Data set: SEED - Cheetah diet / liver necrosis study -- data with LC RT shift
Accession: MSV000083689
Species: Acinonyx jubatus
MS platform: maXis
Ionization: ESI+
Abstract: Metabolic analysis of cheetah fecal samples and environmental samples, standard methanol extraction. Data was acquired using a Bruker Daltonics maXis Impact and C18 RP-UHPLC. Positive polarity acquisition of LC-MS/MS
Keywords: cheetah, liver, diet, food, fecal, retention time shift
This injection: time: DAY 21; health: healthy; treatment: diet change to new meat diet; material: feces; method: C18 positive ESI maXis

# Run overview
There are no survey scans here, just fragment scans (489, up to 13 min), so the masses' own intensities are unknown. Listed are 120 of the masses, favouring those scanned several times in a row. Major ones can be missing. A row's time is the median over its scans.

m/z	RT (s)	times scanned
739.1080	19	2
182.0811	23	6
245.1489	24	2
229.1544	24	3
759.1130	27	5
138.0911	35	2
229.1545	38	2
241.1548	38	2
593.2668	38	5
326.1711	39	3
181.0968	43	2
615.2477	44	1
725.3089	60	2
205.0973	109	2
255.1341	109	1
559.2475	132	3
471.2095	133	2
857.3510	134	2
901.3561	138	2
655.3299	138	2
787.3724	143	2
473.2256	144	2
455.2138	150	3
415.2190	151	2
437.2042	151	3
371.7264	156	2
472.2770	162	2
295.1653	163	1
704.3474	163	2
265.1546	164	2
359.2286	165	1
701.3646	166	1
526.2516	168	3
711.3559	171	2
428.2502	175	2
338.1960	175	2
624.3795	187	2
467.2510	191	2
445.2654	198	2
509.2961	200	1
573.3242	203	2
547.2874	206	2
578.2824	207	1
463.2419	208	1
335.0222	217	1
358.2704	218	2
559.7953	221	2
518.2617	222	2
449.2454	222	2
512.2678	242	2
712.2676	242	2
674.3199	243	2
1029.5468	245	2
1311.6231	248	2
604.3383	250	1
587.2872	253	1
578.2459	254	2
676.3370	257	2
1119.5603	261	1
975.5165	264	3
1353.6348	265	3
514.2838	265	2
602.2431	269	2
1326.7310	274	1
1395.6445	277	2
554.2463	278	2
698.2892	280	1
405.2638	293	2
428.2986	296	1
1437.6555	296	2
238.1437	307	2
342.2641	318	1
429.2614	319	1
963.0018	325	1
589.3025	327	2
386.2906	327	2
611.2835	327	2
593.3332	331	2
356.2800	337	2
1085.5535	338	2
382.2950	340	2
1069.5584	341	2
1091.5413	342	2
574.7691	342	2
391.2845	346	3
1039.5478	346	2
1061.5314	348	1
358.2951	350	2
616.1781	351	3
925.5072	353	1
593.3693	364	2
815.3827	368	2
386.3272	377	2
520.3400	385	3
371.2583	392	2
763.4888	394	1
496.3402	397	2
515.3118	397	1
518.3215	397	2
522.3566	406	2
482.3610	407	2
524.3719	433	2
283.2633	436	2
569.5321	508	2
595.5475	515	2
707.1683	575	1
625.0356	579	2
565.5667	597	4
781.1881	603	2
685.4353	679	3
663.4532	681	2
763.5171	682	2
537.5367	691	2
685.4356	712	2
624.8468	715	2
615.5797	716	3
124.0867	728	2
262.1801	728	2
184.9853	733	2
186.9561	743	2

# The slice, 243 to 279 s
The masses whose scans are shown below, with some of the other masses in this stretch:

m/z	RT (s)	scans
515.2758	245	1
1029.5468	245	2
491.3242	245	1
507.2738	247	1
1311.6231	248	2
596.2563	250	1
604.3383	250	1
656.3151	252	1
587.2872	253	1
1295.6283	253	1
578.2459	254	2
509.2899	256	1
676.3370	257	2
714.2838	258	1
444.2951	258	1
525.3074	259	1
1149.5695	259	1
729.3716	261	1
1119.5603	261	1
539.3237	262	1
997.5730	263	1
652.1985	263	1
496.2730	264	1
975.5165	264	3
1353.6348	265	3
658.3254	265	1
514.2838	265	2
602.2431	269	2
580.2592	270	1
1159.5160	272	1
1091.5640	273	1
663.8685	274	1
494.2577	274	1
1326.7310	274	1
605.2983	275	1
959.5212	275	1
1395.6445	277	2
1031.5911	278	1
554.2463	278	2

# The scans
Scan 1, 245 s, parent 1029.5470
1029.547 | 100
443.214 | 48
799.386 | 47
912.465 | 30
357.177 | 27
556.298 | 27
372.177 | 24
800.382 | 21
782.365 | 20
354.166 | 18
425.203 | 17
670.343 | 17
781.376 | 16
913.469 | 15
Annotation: Tentative composition C45H77N10O17+. Confidence 0.65.
Annotated peaks: 1029.547: precursor | 912.465: C40H66N9O15+ | 799.386: C38H59N2O16+

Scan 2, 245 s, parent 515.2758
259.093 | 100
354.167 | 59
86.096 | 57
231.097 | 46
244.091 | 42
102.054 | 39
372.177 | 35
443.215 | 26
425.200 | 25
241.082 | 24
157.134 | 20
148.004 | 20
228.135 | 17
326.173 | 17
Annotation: Tentative composition C28H39N2O7+. Confidence 0.54.
Annotated peaks: 354.167: C18H26O7+• | 326.173: C17H26O6+• | 259.093: C10H15N2O6+ | 241.082: C10H13N2O5+ | 231.097: C9H15N2O5+ | 157.134: C8H17N2O+ | 102.054: C4H8NO2+ | 86.096: C5H12N+

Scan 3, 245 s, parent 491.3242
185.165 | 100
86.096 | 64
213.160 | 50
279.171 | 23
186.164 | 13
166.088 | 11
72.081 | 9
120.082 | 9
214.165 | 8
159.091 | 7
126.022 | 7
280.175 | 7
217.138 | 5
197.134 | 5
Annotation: C26H43N4O5+; most likely C26H42N4O5 as [M+H]+. No structure assigned. Confidence 0.96. Class: Polypeptides.
Annotated peaks: 279.171: C15H23N2O3+ | 213.160: C11H21N2O2+ | 185.165: C10H21N2O+ | 159.091: C10H11N2+ | 86.096: C5H12N+ | 72.081: C4H10N+

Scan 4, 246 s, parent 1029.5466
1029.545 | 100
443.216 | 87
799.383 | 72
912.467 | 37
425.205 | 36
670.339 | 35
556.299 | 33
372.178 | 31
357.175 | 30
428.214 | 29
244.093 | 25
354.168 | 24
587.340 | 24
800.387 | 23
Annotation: Tentative composition C45H77N10O17+. Confidence 0.65.
Annotated peaks: 1029.545: precursor | 372.178: C17H22N7O3+ | 354.168: C17H20N7O2+

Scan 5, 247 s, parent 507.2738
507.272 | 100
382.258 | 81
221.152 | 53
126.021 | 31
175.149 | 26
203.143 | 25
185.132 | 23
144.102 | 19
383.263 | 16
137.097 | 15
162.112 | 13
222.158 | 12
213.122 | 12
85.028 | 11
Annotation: Tentative composition C23H43N2O8S+. Confidence 0.51.
Annotated peaks: 507.272: precursor | 382.258: C21H36NO5+ | 203.143: C14H19O+ | 185.132: C14H17+ | 162.112: C7H16NO3+ | 144.102: C7H14NO2+ | 85.028: C4H5O2+

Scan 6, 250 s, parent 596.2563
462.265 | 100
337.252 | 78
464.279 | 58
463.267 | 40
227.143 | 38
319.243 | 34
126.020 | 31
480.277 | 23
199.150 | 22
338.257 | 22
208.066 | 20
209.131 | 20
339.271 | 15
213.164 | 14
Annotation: Ion formula C26H46NO10S2+; adduct and structure open. Confidence 0.97. Class: Steroids and steroid derivatives.
Annotated peaks: 339.271: C21H39OS+ | 337.252: C24H33O+ | 319.243: C24H31+ | 227.143: C16H19O+ | 213.164: C16H21+ | 209.131: C16H17+

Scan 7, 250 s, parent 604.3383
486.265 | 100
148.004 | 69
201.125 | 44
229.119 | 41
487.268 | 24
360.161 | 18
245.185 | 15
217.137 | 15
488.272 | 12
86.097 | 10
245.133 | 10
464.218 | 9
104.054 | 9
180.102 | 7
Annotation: C27H50N5O8S+; most likely C27H49N5O8S as [M+H]+. No structure assigned. Confidence 0.93.
Annotated peaks: 360.161: C17H28O6S+• | 245.185: C12H25N2O3+ | 245.133: C19H17+ | 229.119: C10H17N2O4+ | 217.137: C10H21N2OS+ | 180.102: C10H14NO2+ | 104.054: C4H10NS+ | 86.097: C5H12N+

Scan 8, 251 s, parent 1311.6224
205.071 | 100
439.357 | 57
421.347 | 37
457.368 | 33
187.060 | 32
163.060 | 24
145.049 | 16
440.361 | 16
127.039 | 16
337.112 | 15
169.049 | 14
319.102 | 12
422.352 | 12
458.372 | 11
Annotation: Ion formula C61H99O30+; adduct and structure open. Confidence 0.98.
Annotated peaks: 457.368: C30H49O3+ | 439.357: C30H47O2+ | 421.347: C30H45O+ | 337.112: C13H21O10+ | 319.102: C13H19O9+ | 205.071: C8H13O6+ | 187.060: C8H11O5+ | 169.049: C8H9O4+ | 163.060: C6H11O5+ | 145.049: C6H9O4+ | 127.039: C6H7O3+

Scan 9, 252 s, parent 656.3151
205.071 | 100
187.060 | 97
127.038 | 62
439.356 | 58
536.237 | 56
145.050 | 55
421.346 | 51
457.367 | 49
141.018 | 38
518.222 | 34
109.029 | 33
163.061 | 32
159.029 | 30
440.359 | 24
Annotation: Small ions: 127.038 C6H7O3+, 109.029 C6H5O2+.

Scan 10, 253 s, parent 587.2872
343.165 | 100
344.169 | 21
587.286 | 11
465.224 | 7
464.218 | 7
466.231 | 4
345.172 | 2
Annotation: C33H39N4O6+; most likely C33H38N4O6 as [M+H]+. No structure assigned. Confidence 0.98. Class: Tetrapyrroles and derivatives.
Possible structures for C33H38N4O6 [M+H]+ (probability): C=CC1=C(C)C(Cc2[nH]c(C=C3N=C(CC4NC(=O)C(C)=C4C=C)C(C)=C3CCC(=O)O)c(CCC(=O)O)c2C)NC1=O (in silico) (13%) | not listed (87%)
Annotated peaks: 587.286: precursor | 464.218: C26H30N3O5+ | 343.165: C19H23N2O4+

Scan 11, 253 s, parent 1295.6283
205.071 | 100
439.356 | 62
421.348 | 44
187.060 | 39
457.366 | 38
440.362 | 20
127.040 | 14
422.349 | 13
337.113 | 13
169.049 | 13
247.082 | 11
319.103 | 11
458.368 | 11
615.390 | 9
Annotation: Ion formula C61H99O29+; adduct and structure open. Confidence 0.98. Class: Organooxygen compounds.
Annotated peaks: 457.366: C30H49O3+ | 439.356: C30H47O2+ | 337.113: C13H21O10+ | 319.103: C13H19O9+ | 247.082: C10H15O7+ | 205.071: C8H13O6+ | 187.060: C8H11O5+ | 169.049: C8H9O4+ | 127.040: C6H7O3+

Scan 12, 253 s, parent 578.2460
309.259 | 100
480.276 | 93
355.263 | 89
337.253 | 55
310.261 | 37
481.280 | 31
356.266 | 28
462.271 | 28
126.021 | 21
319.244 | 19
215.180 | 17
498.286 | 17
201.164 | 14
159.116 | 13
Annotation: C26H44NO9S2+; most likely C26H43NO9S2 as [M+H]+. No structure assigned. Confidence 0.91. Class: Steroids and steroid derivatives.
Possible structures for C26H43NO9S2 [M+H]+ (probability): CC(CCC(=O)NCCS(=O)(=O)O)C1CCC2C3CCC4CC(OS(=O)(=O)O)CCC4(C)C3CC(=O)C12C (in silico) (15%) | not listed (85%)
Annotated peaks: 480.276: C26H42NO5S+ (H2O4S lost) | 355.263: C24H35O2+ | 337.253: C24H33O+ | 201.164: C15H21+ | 159.116: C12H15+ | 126.021: C2H8NO3S+

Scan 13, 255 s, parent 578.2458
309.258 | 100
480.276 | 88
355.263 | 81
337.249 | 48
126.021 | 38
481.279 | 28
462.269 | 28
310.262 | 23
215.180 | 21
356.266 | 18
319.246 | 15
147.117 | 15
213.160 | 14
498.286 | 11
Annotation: C26H44NO9S2+; most likely C26H43NO9S2 as [M+H]+. No structure assigned. Confidence 0.90. Class: Steroids and steroid derivatives.
Possible structures for C26H43NO9S2 [M+H]+ (probability): CC(CCC(=O)NCCS(=O)(=O)O)C1CCC2C3CCC4CC(OS(=O)(=O)O)CCC4(C)C3CC(=O)C12C (in silico) (15%) | not listed (85%)
Annotated peaks: 480.276: C26H42NO5S+ (H2O4S lost) | 355.263: C24H35O2+ | 319.246: C21H35S+ | 309.258: C23H33+ | 147.117: C11H15+ | 126.021: C2H8NO3S+

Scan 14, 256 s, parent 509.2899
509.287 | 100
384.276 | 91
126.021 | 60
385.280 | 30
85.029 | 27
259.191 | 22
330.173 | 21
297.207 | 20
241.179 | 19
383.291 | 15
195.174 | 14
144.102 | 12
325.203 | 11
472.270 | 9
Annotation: C23H45N2O8S+; most likely C23H44N2O8S as [M+H]+. No structure assigned. Confidence 0.93. Class: Fatty Acyls.
Possible structures for C23H44N2O8S [M+H]+ (probability): C[N+](C)(C)CC(CC(=O)[O-])OC(=O)CCCCCCCCCCCCC(=O)NCCS(=O)(=O)O (in silico) (22%) | not listed (78%)
Annotated peaks: 509.287: precursor | 330.173: C16H28NO4S+ | 297.207: C17H29O4+ | 259.191: C14H27O4+ | 241.179: C14H25O3+ | 195.174: C13H23O+ | 144.102: C7H14NO2+ | 85.029: C4H5O2+

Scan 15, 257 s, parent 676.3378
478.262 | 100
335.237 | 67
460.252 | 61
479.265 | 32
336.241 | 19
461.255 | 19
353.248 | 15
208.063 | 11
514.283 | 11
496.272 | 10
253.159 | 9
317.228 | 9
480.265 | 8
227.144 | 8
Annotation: C32H54NO12S+; most likely C32H53NO12S as [M+H]+. No structure assigned. Confidence 0.83. Class: Steroids and steroid derivatives.
Annotated peaks: 514.283: C26H44NO7S+ | 496.272: C26H42NO6S+ | 478.262: C26H40NO5S+ | 460.252: C22H38NO9+ | 353.248: C24H33O2+ | 335.237: C24H31O+ | 253.159: C18H21O+ | 227.144: C16H19O+ | 208.063: C7H14NO4S+

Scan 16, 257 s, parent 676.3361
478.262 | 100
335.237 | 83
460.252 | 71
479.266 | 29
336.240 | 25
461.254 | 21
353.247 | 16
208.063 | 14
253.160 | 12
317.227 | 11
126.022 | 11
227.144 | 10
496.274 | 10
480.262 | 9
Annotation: C32H54NO12S+; most likely C32H53NO12S as [M+H]+. No structure assigned. Confidence 0.83. Class: Steroids and steroid derivatives.
Annotated peaks: 480.262: C22H42NO8S+ | 478.262: C26H40NO5S+ | 460.252: C22H38NO9+ | 353.247: C24H33O2+ | 335.237: C24H31O+ | 227.144: C16H19O+ | 208.063: C7H14NO4S+ | 126.022: C2H8NO3S+

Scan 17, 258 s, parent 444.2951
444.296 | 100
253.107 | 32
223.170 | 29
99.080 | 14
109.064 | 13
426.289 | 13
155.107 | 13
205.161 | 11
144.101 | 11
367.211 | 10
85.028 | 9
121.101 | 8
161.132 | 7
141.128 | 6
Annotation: Tentative composition C23H42NO7+.

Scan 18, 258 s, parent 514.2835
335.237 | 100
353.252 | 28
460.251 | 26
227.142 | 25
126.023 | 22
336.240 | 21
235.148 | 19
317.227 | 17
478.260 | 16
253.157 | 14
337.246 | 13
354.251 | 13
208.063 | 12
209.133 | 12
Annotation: Tentatively 7-oxo-taurodeoxycholate, CC(CCC(=O)NCCS(=O)(=O)O)C1CCC2C3C(=O)CC4CC(O)CCC4(C)C3CC(O)C12C (C26H43NO7S, [M+H]+). Confidence 0.69. Class: Steroids and steroid derivatives.
Possible structures for C26H43NO7S [M+H]+ (probability): 7-oxo-taurodeoxycholate, CC(CCC(=O)NCCS(=O)(=O)O)C1CCC2C3C(=O)CC4CC(O)CCC4(C)C3CC(O)C12C (69%) | not listed (31%)
Annotated peaks: 478.260: C26H40NO5S+ (2 H2O lost) | 460.251: C26H38NO4S+ (3 H2O lost) | 353.252: C21H37O2S+ | 335.237: C24H31O+ | 253.157: C18H21O+ | 235.148: C18H19+ | 227.142: C16H19O+ | 209.133: C16H17+ | 126.023: C2H8NO3S+

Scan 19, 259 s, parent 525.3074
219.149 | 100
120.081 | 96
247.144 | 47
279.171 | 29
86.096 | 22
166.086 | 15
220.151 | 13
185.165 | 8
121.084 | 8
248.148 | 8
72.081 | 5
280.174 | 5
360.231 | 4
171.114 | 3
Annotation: C29H41N4O5+; most likely C29H40N4O5 as [M+H]+. No structure assigned. Confidence 0.99. Class: Polypeptides.
Possible structures for C29H40N4O5 [M+H]+ (probability): CC(C)CC(NC(=O)C(NC(=O)C(N)Cc1ccccc1)C(C)C)C(=O)NC(Cc1ccccc1)C(=O)O (in silico) (18%) | CCC(C)C(NC(=O)C(NC(=O)C(N)Cc1ccccc1)C(C)C)C(=O)NC(Cc1ccccc1)C(=O)O (in silico) (5%) | not listed (77%)
Annotated peaks: 279.171: C15H23N2O3+ | 247.144: C14H19N2O2+ | 219.149: C13H19N2O+ | 185.165: C10H21N2O+ | 166.086: C9H12NO2+ | 120.081: C8H10N+ | 86.096: C5H12N+ | 72.081: C4H10N+

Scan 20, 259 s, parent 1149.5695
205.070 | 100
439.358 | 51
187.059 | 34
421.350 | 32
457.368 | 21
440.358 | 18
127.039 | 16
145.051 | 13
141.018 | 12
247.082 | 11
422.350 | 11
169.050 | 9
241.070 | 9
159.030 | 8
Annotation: Tentatively CC(=O)OC1C(OC2OC(C)C(O)C(O)C2O)C(C)(C)CC2C3=CCC4C5(C)CCC(OC6OC(C(=O)O)C(O)C(OC7OC(CO)C(O)C7O)C6OC6OC(CO)C(O)C(O)C6O)C(C)(C)C5CCC4(C)C3(C)CC(O)C21CO or a related isomer (C55H88O25, [M+H]+). Confidence 0.51.
Annotated peaks: 457.368: C30H49O3+ | 241.070: C11H13O6+ | 205.070: C8H13O6+ | 187.059: C8H11O5+ | 169.050: C8H9O4+ | 159.030: C6H7O5+ | 141.018: C6H5O4+ | 127.039: C6H7O3+

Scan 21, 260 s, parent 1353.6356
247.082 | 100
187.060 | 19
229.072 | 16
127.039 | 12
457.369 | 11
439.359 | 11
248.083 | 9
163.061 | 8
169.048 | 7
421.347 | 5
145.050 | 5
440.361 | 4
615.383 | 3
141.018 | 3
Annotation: Tentative composition C63H101O31+. Confidence 0.89.
Annotated peaks: 421.347: C30H45O+ | 247.082: C10H15O7+ | 187.060: C8H11O5+ | 145.050: C6H9O4+ | 127.039: C6H7O3+

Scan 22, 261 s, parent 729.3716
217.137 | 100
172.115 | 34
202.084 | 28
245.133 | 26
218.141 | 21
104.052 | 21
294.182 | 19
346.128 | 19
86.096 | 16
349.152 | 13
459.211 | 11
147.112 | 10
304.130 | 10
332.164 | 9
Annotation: Small ions: 147.112 C6H15N2O2+, 86.096 C5H12N+.

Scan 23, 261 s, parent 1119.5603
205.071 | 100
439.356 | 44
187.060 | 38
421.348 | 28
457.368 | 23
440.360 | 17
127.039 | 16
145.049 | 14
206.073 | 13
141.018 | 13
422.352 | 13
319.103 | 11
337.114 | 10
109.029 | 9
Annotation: C54H87O24+; most likely C54H86O24 as [M+H]+. No structure assigned. Confidence 0.89.
Annotated peaks: 457.368: C30H49O3+ | 439.356: C30H47O2+ | 337.114: C13H21O10+ | 319.103: C13H19O9+ | 205.071: C8H13O6+ | 187.060: C8H11O5+ | 145.049: C6H9O4+ | 141.018: C6H5O4+ | 127.039: C6H7O3+ | 109.029: C6H5O2+

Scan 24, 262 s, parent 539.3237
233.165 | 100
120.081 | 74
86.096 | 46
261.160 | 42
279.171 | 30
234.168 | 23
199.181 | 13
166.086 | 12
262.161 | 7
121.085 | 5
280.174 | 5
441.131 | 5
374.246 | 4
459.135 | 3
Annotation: C30H43N4O5+; most likely C30H42N4O5 as [M+H]+. No structure assigned. Confidence 0.99. Class: Polypeptides.
Annotated peaks: 279.171: C15H23N2O3+ | 261.160: C15H21N2O2+ | 233.165: C14H21N2O+ | 199.181: C11H23N2O+ | 166.086: C9H12NO2+ | 120.081: C8H10N+ | 86.096: C5H12N+

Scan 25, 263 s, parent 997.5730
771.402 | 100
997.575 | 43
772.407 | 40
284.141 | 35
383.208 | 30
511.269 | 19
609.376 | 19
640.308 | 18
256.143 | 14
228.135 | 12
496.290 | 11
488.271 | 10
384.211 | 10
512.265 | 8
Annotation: Tentative composition C49H77N10O12+. Confidence 0.69.
Annotated peaks: 997.575: precursor | 771.402: C37H55N8O10+ | 383.208: C21H27N4O3+ | 256.143: C15H18N3O+

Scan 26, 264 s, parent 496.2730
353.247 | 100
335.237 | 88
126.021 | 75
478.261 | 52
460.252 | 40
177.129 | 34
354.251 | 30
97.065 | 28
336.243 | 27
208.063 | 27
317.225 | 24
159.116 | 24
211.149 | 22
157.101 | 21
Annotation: C26H42NO6S+; most likely C26H41NO6S as [M+H]+. No structure assigned. Confidence 0.91.
Possible structures for C26H41NO6S [M+H]+ (probability): CC(CCC(=O)NCCS(=O)(=O)O)C1CCC2C3CCC4CC(=O)CCC4(C)C3=CC(O)C12C (in silico) (10%) | CC(CCC(=O)NCCS(=O)(=O)O)C1CCC2C3C(=O)C=C4CC(O)CCC4(C)C3CCC12C (in silico) (4%) | CC(CCC(=O)NCCS(=O)(=O)O)C1CCC2C3=C(C(=O)CC21C)C1(C)CCC(O)CC1CC3 (in silico) (4%) | not listed (82%)
Annotated peaks: 478.261: C26H40NO5S+ (H2O lost) | 460.252: C26H38NO4S+ (2 H2O lost) | 353.247: C24H33O2+ | 335.237: C24H31O+ | 317.225: C24H29+ | 211.149: C16H19+ | 208.063: C7H14NO4S+ | 159.116: C12H15+ | 157.101: C12H13+ | 126.021: C2H8NO3S+ | 97.065: C6H9O+

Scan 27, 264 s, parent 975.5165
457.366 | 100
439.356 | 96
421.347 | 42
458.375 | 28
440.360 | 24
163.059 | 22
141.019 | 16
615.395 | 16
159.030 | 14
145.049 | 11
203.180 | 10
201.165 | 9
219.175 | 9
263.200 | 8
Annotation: C48H79O20+; most likely C48H78O20 as [M+H]+. No structure assigned. Confidence 0.92.
Annotated peaks: 615.395: C29H59O13+ | 458.375: C30H50O3+• | 457.366: C30H49O3+ | 439.356: C30H47O2+ | 421.347: C30H45O+ | 263.200: C17H27O2+ | 219.175: C15H23O+ | 203.180: C15H23+ | 145.049: C6H9O4+

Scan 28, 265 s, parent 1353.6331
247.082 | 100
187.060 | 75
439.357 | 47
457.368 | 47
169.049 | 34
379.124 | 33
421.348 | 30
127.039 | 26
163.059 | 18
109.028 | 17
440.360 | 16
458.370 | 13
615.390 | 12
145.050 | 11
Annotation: Tentative composition C63H101O31+. Confidence 0.89. Class: Organooxygen compounds.
Annotated peaks: 457.368: C30H49O3+ | 439.357: C30H47O2+ | 379.124: C15H23O11+ | 247.082: C10H15O7+ | 187.060: C8H11O5+ | 169.049: C8H9O4+ | 163.059: C6H11O5+ | 145.050: C6H9O4+ | 127.039: C6H7O3+ | 109.028: C6H5O2+

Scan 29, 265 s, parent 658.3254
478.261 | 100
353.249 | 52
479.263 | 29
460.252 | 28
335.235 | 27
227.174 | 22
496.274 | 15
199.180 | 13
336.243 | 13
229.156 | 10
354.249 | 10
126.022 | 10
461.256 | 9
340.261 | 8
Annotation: C32H52NO11S+; most likely C32H51NO11S as [M+H]+. No structure assigned. Confidence 0.84.
Possible structures for C32H51NO11S [M+H]+ (probability): CC(CCC(=O)NCCS(=O)(=O)O)C1CCC2C3C(OC4OC(CO)C(O)C(O)C4O)CC4=CC(=O)CCC4(C)C3CCC12C (in silico) (15%) | not listed (85%)
Annotated peaks: 496.274: C22H42NO11+ | 478.261: C26H40NO5S+ | 354.249: C16H36NO7+ | 335.235: C24H31O+ | 126.022: C2H8NO3S+

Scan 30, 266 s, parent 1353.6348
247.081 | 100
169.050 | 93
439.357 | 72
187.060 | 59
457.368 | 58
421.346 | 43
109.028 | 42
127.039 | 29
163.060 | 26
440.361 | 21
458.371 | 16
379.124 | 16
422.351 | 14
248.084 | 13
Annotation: Tentative composition C63H101O31+. Confidence 0.89. Class: Organooxygen compounds.
Annotated peaks: 457.368: C30H49O3+ | 439.357: C30H47O2+ | 421.346: C30H45O+ | 379.124: C15H23O11+ | 247.081: C10H15O7+ | 187.060: C8H11O5+ | 169.050: C8H9O4+ | 163.060: C6H11O5+ | 127.039: C6H7O3+ | 109.028: C6H5O2+

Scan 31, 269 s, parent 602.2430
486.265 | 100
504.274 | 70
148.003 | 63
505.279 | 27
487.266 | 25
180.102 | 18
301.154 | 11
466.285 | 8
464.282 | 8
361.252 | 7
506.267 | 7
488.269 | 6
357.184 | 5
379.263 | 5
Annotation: C26H45NO9S2, [M+Na]+, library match (level 2). SMILES CC(CCC(=O)NCCS(=O)(=O)O)C1CCC2C3CCC4CC(OS(=O)(=O)O)CCC4(C)C3CC(O)C12C The spectrum does not separate it from CC(CCC(=O)NCCS(=O)(=O)O)C1CCC2C3C(O)CC4CC(OS(=O)(=O)O)CCC4(C)C3CCC12C.
Annotated peaks: 504.274: C26H43NNaO5S+ (H2O4S lost) | 486.265: C25H42O7S+• | 379.263: C21H40NaO2S+

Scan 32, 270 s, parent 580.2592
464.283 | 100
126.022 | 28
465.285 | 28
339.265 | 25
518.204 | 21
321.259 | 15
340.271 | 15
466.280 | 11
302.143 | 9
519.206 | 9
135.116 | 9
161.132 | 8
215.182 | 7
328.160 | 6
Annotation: Comes out with scan 31, and together they fit one molecule, C26H45NO9S2, as [M+Na]+ there and [M+H]+ here. Without that clue: [M+H]+ of C26H45NO9S2: taurodeoxycholic acid 3-sulfate, CC(CCC(=O)NCCS(=O)(=O)O)C1CCC2C3CCC4CC(OS(=O)(=O)O)CCC4(C)C3CC(O)C12C, or an isomer much like it. Confidence 0.93.
Possible structures for C26H45NO9S2 [M+H]+ (probability): taurodeoxycholic acid 3-sulfate, CC(CCC(=O)NCCS(=O)(=O)O)C1CCC2C3CCC4CC(OS(=O)(=O)O)CCC4(C)C3CC(O)C12C (36%) | Taurochenodeoxycholic acid 3-sulfate, CC(CCC(=O)NCCS(=O)(=O)O)C1CCC2C3C(O)CC4CC(OS(=O)(=O)O)CCC4(C)C3CCC12C (3%) | not listed (61%)
Annotated peaks: 466.280: C25H40NO7+ | 464.283: C22H42NO9+ | 302.143: C10H24NO9+ | 215.182: C13H27S+ | 161.132: C12H17+ | 135.116: C10H15+ | 126.022: C2H8NO3S+

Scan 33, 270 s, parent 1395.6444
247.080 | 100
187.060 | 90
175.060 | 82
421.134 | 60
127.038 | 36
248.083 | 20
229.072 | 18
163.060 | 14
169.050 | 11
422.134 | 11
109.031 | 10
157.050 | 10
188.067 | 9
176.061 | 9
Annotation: Small ions: 169.050 C8H9O4+, 163.060 C6H11O5+, 157.050 C8H5N4+.

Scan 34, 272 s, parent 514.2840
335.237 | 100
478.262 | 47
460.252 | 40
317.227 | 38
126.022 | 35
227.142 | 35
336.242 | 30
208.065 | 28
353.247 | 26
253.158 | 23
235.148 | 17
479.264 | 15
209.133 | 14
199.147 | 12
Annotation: Tentatively 7-oxo-taurodeoxycholate, CC(CCC(=O)NCCS(=O)(=O)O)C1CCC2C3C(=O)CC4CC(O)CCC4(C)C3CC(O)C12C (C26H43NO7S, [M+H]+). Confidence 0.69. Class: Steroids and steroid derivatives.
Possible structures for C26H43NO7S [M+H]+ (probability): 7-oxo-taurodeoxycholate, CC(CCC(=O)NCCS(=O)(=O)O)C1CCC2C3C(=O)CC4CC(O)CCC4(C)C3CC(O)C12C (69%) | not listed (31%)
Annotated peaks: 478.262: C26H40NO5S+ (2 H2O lost) | 460.252: C26H38NO4S+ (3 H2O lost) | 353.247: C24H33O2+ | 335.237: C24H31O+ | 317.227: C24H29+ | 253.158: C18H21O+ | 235.148: C18H19+ | 227.142: C16H19O+ | 209.133: C16H17+ | 199.147: C15H19+ | 126.022: C2H8NO3S+

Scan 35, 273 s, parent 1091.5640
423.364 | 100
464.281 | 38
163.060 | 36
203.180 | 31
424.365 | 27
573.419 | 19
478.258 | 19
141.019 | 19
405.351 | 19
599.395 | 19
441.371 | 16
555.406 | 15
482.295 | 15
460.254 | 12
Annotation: Ion formula C53H87O23+; adduct and structure open.

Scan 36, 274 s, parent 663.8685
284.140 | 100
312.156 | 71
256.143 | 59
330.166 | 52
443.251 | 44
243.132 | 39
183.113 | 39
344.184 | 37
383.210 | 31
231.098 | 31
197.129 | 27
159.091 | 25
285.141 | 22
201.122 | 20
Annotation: Small ions: 159.091 C10H11N2+. Possible markers: 159.091 (tryptophan immonium).

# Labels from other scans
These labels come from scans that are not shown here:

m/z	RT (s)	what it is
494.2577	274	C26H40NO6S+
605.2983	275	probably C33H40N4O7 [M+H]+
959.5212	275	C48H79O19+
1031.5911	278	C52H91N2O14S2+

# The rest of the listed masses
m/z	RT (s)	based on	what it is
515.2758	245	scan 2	tentatively C28H39N2O7+
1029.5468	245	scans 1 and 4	tentatively C45H77N10O17+
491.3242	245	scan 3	probably C26H42N4O5 [M+H]+
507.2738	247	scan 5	tentatively C23H43N2O8S+
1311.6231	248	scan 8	C61H99O30+
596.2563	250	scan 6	C26H46NO10S2+
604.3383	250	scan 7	probably C27H49N5O8S [M+H]+
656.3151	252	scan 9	unknown
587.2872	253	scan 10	probably C33H38N4O6 [M+H]+
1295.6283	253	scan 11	C61H99O29+
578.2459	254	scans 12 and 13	probably C26H43NO9S2 [M+H]+
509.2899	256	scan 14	probably C23H44N2O8S [M+H]+
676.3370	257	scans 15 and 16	probably C32H53NO12S [M+H]+
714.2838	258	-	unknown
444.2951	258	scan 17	tentatively C23H42NO7+
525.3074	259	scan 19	probably C29H40N4O5 [M+H]+
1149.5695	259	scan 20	tentatively CC(=O)OC1C(OC2OC(C)C(O)C(O)C2O)C(C)(C)CC2C3=CCC4C5(C)CCC(OC6OC(C(=O)O)C(O)C(OC7OC(CO)C(O)C7O)C6OC6OC(CO)C(O)C(O)C6O)C(C)(C)C5CCC4(C)C3(C)CC(O)C21CO or an isomer, C55H88O25 [M+H]+
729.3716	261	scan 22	unknown
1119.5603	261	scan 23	probably C54H86O24 [M+H]+
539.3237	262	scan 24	probably C30H42N4O5 [M+H]+
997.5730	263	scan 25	tentatively C49H77N10O12+
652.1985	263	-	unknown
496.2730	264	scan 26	probably C26H41NO6S [M+H]+
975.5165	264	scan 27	probably C48H78O20 [M+H]+
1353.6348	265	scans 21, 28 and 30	tentatively C63H101O31+
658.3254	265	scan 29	probably C32H51NO11S [M+H]+
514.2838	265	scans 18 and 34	tentatively 7-oxo-taurodeoxycholate, C26H43NO7S [M+H]+
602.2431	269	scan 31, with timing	putatively CC(CCC(=O)NCCS(=O)(=O)O)C1CCC2C3CCC4CC(OS(=O)(=O)O)CCC4(C)C3CC(O)C12C or an isomer, C26H45NO9S2 [M+Na]+, though it may just be [M+Na]+ of the molecule that gives 580.2592 (taurodeoxycholic acid 3-sulfate or an isomer)
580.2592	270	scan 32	taurodeoxycholic acid 3-sulfate or an isomer, C26H45NO9S2 [M+H]+
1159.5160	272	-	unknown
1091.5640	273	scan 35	probably C53H87O23+
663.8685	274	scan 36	unknown
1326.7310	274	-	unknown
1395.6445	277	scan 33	unknown
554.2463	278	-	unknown